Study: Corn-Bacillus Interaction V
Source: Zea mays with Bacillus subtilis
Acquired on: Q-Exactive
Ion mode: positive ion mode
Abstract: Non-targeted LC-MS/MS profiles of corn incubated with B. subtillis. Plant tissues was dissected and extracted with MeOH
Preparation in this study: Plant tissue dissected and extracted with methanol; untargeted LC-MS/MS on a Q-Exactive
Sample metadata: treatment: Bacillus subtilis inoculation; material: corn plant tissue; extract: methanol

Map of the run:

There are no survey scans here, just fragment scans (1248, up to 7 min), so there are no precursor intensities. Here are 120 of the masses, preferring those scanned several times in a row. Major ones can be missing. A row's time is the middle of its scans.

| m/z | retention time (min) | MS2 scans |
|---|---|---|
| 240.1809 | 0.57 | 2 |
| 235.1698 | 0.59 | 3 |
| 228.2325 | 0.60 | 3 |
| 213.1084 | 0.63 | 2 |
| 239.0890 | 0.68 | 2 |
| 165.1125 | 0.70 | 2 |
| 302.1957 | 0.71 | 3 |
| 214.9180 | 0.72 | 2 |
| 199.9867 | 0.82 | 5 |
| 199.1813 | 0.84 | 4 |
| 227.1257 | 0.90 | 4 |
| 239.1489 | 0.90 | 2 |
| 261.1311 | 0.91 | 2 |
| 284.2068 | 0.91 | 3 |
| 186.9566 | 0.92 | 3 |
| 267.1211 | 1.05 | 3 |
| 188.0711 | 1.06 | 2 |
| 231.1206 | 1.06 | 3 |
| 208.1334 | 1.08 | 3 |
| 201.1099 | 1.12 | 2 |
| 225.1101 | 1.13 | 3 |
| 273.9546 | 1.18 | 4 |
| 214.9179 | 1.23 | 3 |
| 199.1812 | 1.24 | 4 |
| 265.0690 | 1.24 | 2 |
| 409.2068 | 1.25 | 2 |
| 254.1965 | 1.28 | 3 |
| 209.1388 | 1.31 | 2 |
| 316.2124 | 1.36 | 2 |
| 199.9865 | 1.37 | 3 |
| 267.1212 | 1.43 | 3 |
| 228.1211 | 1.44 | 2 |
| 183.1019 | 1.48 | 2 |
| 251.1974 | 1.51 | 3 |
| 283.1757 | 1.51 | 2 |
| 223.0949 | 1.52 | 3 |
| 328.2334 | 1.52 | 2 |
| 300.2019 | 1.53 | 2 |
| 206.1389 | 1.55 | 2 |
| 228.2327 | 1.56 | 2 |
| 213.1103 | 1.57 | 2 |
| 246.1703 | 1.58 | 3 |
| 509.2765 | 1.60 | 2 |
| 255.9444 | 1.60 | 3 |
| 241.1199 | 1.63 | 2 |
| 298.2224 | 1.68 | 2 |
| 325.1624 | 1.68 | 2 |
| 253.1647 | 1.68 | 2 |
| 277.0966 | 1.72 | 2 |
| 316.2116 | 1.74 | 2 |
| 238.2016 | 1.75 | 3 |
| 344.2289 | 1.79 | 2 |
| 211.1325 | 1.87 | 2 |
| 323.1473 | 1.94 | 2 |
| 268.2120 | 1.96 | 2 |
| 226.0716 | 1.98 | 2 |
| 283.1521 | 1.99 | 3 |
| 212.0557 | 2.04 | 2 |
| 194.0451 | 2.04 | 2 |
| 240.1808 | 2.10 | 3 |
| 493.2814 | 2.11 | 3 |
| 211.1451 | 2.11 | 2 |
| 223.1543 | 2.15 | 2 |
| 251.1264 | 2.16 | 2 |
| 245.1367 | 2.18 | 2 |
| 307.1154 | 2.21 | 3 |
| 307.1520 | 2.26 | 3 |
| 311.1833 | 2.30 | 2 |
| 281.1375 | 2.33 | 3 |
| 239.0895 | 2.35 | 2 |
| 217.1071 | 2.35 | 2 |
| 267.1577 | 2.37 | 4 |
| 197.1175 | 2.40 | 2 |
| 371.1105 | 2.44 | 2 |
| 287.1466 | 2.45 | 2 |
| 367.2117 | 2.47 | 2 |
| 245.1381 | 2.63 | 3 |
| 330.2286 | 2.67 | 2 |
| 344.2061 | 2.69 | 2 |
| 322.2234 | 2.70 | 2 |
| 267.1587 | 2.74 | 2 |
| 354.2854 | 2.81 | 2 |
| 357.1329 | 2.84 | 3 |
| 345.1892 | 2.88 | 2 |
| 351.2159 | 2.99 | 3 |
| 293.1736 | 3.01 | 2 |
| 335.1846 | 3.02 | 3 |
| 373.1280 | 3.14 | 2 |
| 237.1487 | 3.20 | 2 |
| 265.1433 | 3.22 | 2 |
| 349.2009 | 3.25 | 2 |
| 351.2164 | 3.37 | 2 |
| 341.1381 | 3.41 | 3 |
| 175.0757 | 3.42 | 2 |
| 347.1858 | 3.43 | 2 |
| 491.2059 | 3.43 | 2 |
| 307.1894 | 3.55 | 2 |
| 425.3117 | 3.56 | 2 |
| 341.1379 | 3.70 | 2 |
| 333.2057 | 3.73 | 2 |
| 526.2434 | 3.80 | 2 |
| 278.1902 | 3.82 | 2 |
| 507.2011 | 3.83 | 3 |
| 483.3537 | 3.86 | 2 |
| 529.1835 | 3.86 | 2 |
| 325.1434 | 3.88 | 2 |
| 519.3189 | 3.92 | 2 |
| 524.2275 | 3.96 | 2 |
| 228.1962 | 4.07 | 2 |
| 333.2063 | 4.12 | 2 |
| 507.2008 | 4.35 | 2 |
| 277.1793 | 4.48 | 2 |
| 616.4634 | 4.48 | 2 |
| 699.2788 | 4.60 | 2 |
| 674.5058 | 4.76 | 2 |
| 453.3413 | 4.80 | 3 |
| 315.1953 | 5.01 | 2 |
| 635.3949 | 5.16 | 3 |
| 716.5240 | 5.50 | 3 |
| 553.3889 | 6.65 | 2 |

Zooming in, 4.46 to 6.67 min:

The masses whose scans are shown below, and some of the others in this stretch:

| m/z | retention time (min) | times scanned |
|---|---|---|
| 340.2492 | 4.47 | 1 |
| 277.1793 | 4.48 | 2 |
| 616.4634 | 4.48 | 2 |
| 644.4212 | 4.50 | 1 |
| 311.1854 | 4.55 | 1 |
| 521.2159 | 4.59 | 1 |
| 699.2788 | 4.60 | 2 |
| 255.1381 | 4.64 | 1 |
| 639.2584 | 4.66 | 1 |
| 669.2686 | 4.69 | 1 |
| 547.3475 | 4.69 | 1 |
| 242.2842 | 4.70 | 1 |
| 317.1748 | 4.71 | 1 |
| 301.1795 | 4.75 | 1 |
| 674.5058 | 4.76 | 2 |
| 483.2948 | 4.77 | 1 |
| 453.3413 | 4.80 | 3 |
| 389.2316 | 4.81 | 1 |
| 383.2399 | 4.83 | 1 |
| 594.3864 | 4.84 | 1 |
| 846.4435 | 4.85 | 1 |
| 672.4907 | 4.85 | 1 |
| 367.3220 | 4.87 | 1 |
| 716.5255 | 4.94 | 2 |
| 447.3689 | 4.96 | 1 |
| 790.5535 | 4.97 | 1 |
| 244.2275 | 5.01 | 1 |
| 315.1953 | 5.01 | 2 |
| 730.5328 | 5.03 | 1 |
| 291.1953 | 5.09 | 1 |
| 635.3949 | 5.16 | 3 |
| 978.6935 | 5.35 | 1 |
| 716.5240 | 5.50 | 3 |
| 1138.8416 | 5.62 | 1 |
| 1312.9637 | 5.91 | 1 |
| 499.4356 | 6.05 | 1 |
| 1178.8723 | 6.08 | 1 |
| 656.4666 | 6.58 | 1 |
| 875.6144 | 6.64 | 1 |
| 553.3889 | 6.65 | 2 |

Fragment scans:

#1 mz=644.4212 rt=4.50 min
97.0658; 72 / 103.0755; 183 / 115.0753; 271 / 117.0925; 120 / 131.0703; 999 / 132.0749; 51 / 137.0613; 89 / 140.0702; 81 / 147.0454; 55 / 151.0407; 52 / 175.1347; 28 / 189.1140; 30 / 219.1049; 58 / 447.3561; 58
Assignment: Ion C30H62NO13+, likely [M+NH4]+ of C30H58O13; structure open.
Fragment ions:
m/z 131.0703 C6H11O3+
m/z 115.0753 C6H11O2+
m/z 103.0755 C5H11O2+
m/z 97.0658 C6H9O+

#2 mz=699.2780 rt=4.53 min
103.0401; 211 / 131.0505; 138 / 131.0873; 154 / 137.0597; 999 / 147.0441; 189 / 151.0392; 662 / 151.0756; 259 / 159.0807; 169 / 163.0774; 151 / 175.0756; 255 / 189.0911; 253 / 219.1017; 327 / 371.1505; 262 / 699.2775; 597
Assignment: Best ion formula, uncertain: C40H43O11+.
Fragment ions:
m/z 699.2775 C40H43O11+ (precursor)
m/z 371.1505 C21H23O6+
m/z 219.1017 C13H15O3+
m/z 189.0911 C12H13O2+
m/z 175.0756 C11H11O2+
m/z 159.0807 C11H11O+
m/z 151.0756 C9H11O2+
m/z 151.0392 C8H7O3+
m/z 147.0441 C9H7O2+
m/z 137.0597 C8H9O2+

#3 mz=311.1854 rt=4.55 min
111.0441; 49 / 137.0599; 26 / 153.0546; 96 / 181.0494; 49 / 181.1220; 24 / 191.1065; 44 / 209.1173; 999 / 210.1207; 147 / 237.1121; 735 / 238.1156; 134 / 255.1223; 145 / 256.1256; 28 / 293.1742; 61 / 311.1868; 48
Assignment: Best ion formula, uncertain: C17H27O5+.
Fragment ions:
m/z 311.1868 C17H27O5+ (precursor)
m/z 293.1742 C17H25O4+
m/z 255.1223 C13H19O5+
m/z 237.1121 C13H17O4+
m/z 209.1173 C12H17O3+
m/z 191.1065 C12H15O2+
m/z 181.0494 C9H9O4+
m/z 153.0546 C8H9O3+
m/z 111.0441 C6H7O2+

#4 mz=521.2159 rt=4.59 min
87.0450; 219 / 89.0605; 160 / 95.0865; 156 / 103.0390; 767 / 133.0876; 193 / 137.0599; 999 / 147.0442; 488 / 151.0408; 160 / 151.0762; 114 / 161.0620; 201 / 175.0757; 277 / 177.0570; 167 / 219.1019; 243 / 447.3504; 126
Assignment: Low-mass fragments fit 151.0762 C9H11O2+, 103.0390 C4H7O3+, 89.0605 C4H9O2+, 87.0450 C4H7O2+.

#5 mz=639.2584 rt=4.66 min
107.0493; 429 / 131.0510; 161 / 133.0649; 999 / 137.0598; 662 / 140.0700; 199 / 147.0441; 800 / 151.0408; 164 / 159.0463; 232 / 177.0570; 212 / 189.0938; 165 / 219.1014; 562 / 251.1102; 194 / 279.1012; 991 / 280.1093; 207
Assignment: Low-mass fragments fit 107.0493 C7H7O+.

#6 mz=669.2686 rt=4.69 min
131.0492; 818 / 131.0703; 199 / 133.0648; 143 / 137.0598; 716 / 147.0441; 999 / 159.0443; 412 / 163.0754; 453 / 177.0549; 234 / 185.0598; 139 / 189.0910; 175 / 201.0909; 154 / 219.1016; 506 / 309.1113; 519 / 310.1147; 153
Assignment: Unassigned.

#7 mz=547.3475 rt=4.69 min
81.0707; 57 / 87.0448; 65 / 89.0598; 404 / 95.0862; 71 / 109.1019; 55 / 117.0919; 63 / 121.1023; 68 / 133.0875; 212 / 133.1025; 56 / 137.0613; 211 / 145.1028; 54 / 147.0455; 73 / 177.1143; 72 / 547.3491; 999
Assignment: Low-mass fragments fit 117.0919 C6H13O2+, 109.1019 C8H13+, 95.0862 C7H11+, 89.0598 C4H9O2+, 87.0448 C4H7O2+, 81.0707 C6H9+.

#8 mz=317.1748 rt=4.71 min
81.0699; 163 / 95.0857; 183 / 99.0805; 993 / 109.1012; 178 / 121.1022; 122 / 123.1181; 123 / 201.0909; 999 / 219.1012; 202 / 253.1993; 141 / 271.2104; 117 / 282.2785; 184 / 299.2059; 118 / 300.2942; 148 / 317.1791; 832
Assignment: Tentative formulas, best first: C19H25O4+, score 0.56. If right, neutral C19H24O4, [M+H]+. Assuming C19H25O4+: assigned ions: 219.1012 C13H15O3+, 201.0909 C13H13O2+, 121.1022 C9H13+, 109.1012 C8H13+, 99.0805 C6H11O+, 95.0857 C7H11+, 81.0699 C6H9+.

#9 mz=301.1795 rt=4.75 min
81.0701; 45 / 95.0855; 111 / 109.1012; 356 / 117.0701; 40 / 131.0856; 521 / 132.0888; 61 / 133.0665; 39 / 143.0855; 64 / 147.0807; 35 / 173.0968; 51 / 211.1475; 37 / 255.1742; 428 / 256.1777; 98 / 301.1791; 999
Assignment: Ion C19H25O3+, likely [M+H]+ of C19H24O3; structure open.
Chance of each structure for C19H24O3 [M+H]+:
Angustanoic acid G, CC(=O)c1ccc2c(c1)CCC1C(C)(C(=O)O)CCCC21C: 0.49
other: 0.51
Fragment ions:
m/z 301.1791 C19H25O3+ (precursor)
m/z 255.1742 C18H23O+
m/z 211.1475 C16H19+
m/z 173.0968 C12H13O+
m/z 147.0807 C10H11O+
m/z 143.0855 C11H11+
m/z 131.0856 C10H11+
m/z 117.0701 C9H9+
m/z 109.1012 C8H13+
m/z 95.0855 C7H11+
m/z 81.0701 C6H9+

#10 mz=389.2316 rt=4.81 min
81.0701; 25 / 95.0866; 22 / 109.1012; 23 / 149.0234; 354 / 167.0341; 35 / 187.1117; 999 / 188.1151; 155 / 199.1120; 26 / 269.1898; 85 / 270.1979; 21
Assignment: Ion C23H33O5+, likely [M+H]+ of C23H32O5; structure open.
Chance of each structure for C23H32O5 [M+H]+:
CC(C)c1ccc2c(c1)C(=O)CC1C(C)(C(=O)OCC(O)CO)CCCC21C (in silico): 0.06
CC(C)c1ccc2c(c1)C(=O)CC1C(C)(C(=O)OC(CO)CO)CCCC21C (in silico): 0.04
other: 0.90
Fragment ions:
m/z 269.1898 C19H25O+
m/z 187.1117 C13H15O+
m/z 149.0234 C8H5O3+

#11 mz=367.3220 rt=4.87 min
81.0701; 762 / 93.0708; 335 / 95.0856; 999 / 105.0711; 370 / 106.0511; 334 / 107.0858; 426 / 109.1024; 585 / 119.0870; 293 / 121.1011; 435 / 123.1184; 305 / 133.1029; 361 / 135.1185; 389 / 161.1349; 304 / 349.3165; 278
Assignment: Low-mass fragments fit 121.1011 C9H13+, 107.0858 C8H11+, 95.0856 C7H11+, 93.0708 C7H9+, 81.0701 C6H9+.

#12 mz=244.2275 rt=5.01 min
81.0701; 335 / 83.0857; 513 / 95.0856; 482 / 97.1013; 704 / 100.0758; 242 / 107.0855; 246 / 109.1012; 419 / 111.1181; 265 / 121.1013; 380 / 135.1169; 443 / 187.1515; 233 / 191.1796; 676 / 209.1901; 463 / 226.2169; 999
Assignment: Composition C14H30NO2+; not identified further.
Fragment ions:
m/z 226.2169 C14H28NO+
m/z 209.1901 C14H25O+
m/z 191.1796 C14H23+
m/z 121.1013 C9H13+
m/z 109.1012 C8H13+
m/z 107.0855 C8H11+
m/z 100.0758 C5H10NO+
m/z 97.1013 C7H13+
m/z 95.0856 C7H11+
m/z 83.0857 C6H11+
m/z 81.0701 C6H9+

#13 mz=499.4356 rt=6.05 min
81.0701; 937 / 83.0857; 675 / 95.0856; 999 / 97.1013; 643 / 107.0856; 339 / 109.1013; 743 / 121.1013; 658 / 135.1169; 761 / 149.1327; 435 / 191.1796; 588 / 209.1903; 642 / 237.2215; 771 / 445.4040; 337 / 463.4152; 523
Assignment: Ion C30H59O5+, likely [M+H]+ of C30H58O5; structure open.
Fragment ions:
m/z 463.4152 C30H55O3+
m/z 445.4040 C30H53O2+
m/z 237.2215 C16H29O+
m/z 209.1903 C14H25O+
m/z 191.1796 C14H23+
m/z 149.1327 C11H17+
m/z 135.1169 C10H15+
m/z 121.1013 C9H13+
m/z 109.1013 C8H13+
m/z 107.0856 C8H11+
m/z 97.1013 C7H13+
m/z 95.0856 C7H11+
m/z 83.0857 C6H11+
m/z 81.0701 C6H9+

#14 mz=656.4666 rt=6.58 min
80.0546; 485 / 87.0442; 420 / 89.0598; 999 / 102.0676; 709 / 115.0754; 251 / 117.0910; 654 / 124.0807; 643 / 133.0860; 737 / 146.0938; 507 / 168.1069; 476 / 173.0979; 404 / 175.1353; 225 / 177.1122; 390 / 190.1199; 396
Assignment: Low-mass fragments fit 89.0598 C4H9O2+, 87.0442 C4H7O2+.

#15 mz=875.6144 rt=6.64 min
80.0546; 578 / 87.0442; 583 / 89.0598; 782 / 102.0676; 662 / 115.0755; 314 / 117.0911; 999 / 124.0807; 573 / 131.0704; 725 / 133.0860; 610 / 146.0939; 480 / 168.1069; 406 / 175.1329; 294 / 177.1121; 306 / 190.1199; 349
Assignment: Low-mass fragments fit 89.0598 C4H9O2+, 87.0442 C4H7O2+.

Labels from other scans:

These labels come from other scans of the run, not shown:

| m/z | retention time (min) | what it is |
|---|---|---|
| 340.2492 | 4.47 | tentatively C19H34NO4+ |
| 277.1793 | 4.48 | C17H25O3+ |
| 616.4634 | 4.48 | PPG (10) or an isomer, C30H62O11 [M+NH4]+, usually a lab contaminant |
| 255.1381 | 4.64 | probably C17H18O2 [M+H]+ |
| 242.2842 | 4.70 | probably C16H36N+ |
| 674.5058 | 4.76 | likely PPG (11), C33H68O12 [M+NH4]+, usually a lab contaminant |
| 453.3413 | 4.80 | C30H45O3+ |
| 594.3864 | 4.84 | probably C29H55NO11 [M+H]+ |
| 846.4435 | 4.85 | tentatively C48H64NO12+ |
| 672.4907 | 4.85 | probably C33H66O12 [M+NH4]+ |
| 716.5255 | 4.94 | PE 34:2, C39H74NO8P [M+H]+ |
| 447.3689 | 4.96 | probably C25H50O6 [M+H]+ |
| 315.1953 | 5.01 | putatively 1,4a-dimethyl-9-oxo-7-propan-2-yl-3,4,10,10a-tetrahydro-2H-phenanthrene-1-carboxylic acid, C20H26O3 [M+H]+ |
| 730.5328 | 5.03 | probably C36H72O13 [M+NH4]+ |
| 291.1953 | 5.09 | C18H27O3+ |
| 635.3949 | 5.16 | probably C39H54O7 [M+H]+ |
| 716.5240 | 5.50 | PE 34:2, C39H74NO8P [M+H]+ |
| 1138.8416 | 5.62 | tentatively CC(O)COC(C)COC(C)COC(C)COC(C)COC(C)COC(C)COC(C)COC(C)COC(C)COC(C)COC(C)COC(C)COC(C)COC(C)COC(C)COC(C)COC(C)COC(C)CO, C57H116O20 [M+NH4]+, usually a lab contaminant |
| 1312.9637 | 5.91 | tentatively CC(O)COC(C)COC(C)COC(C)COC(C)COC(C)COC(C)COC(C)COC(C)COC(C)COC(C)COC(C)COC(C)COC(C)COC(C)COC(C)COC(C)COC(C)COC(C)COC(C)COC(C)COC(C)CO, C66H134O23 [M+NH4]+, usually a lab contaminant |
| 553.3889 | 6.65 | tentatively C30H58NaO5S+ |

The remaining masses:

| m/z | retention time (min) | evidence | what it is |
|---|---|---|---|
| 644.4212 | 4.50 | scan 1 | probably C30H58O13 [M+NH4]+ |
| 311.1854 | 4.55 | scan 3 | tentatively C17H27O5+ |
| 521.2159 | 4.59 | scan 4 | not assigned |
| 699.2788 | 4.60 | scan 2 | tentatively C40H43O11+ |
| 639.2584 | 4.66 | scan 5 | not assigned |
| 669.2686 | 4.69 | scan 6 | not assigned |
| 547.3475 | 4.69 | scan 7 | not assigned |
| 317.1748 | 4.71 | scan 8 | not assigned |
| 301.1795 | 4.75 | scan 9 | probably C19H24O3 [M+H]+ |
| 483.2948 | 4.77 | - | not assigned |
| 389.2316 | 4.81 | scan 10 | probably C23H32O5 [M+H]+ |
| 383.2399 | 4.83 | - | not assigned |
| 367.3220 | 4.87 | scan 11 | not assigned |
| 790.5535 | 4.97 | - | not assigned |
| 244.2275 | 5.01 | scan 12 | C14H30NO2+ |
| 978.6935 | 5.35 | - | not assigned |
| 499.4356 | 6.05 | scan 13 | probably C30H58O5 [M+H]+ |
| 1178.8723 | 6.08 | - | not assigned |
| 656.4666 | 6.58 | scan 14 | not assigned |
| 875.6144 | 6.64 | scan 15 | not assigned |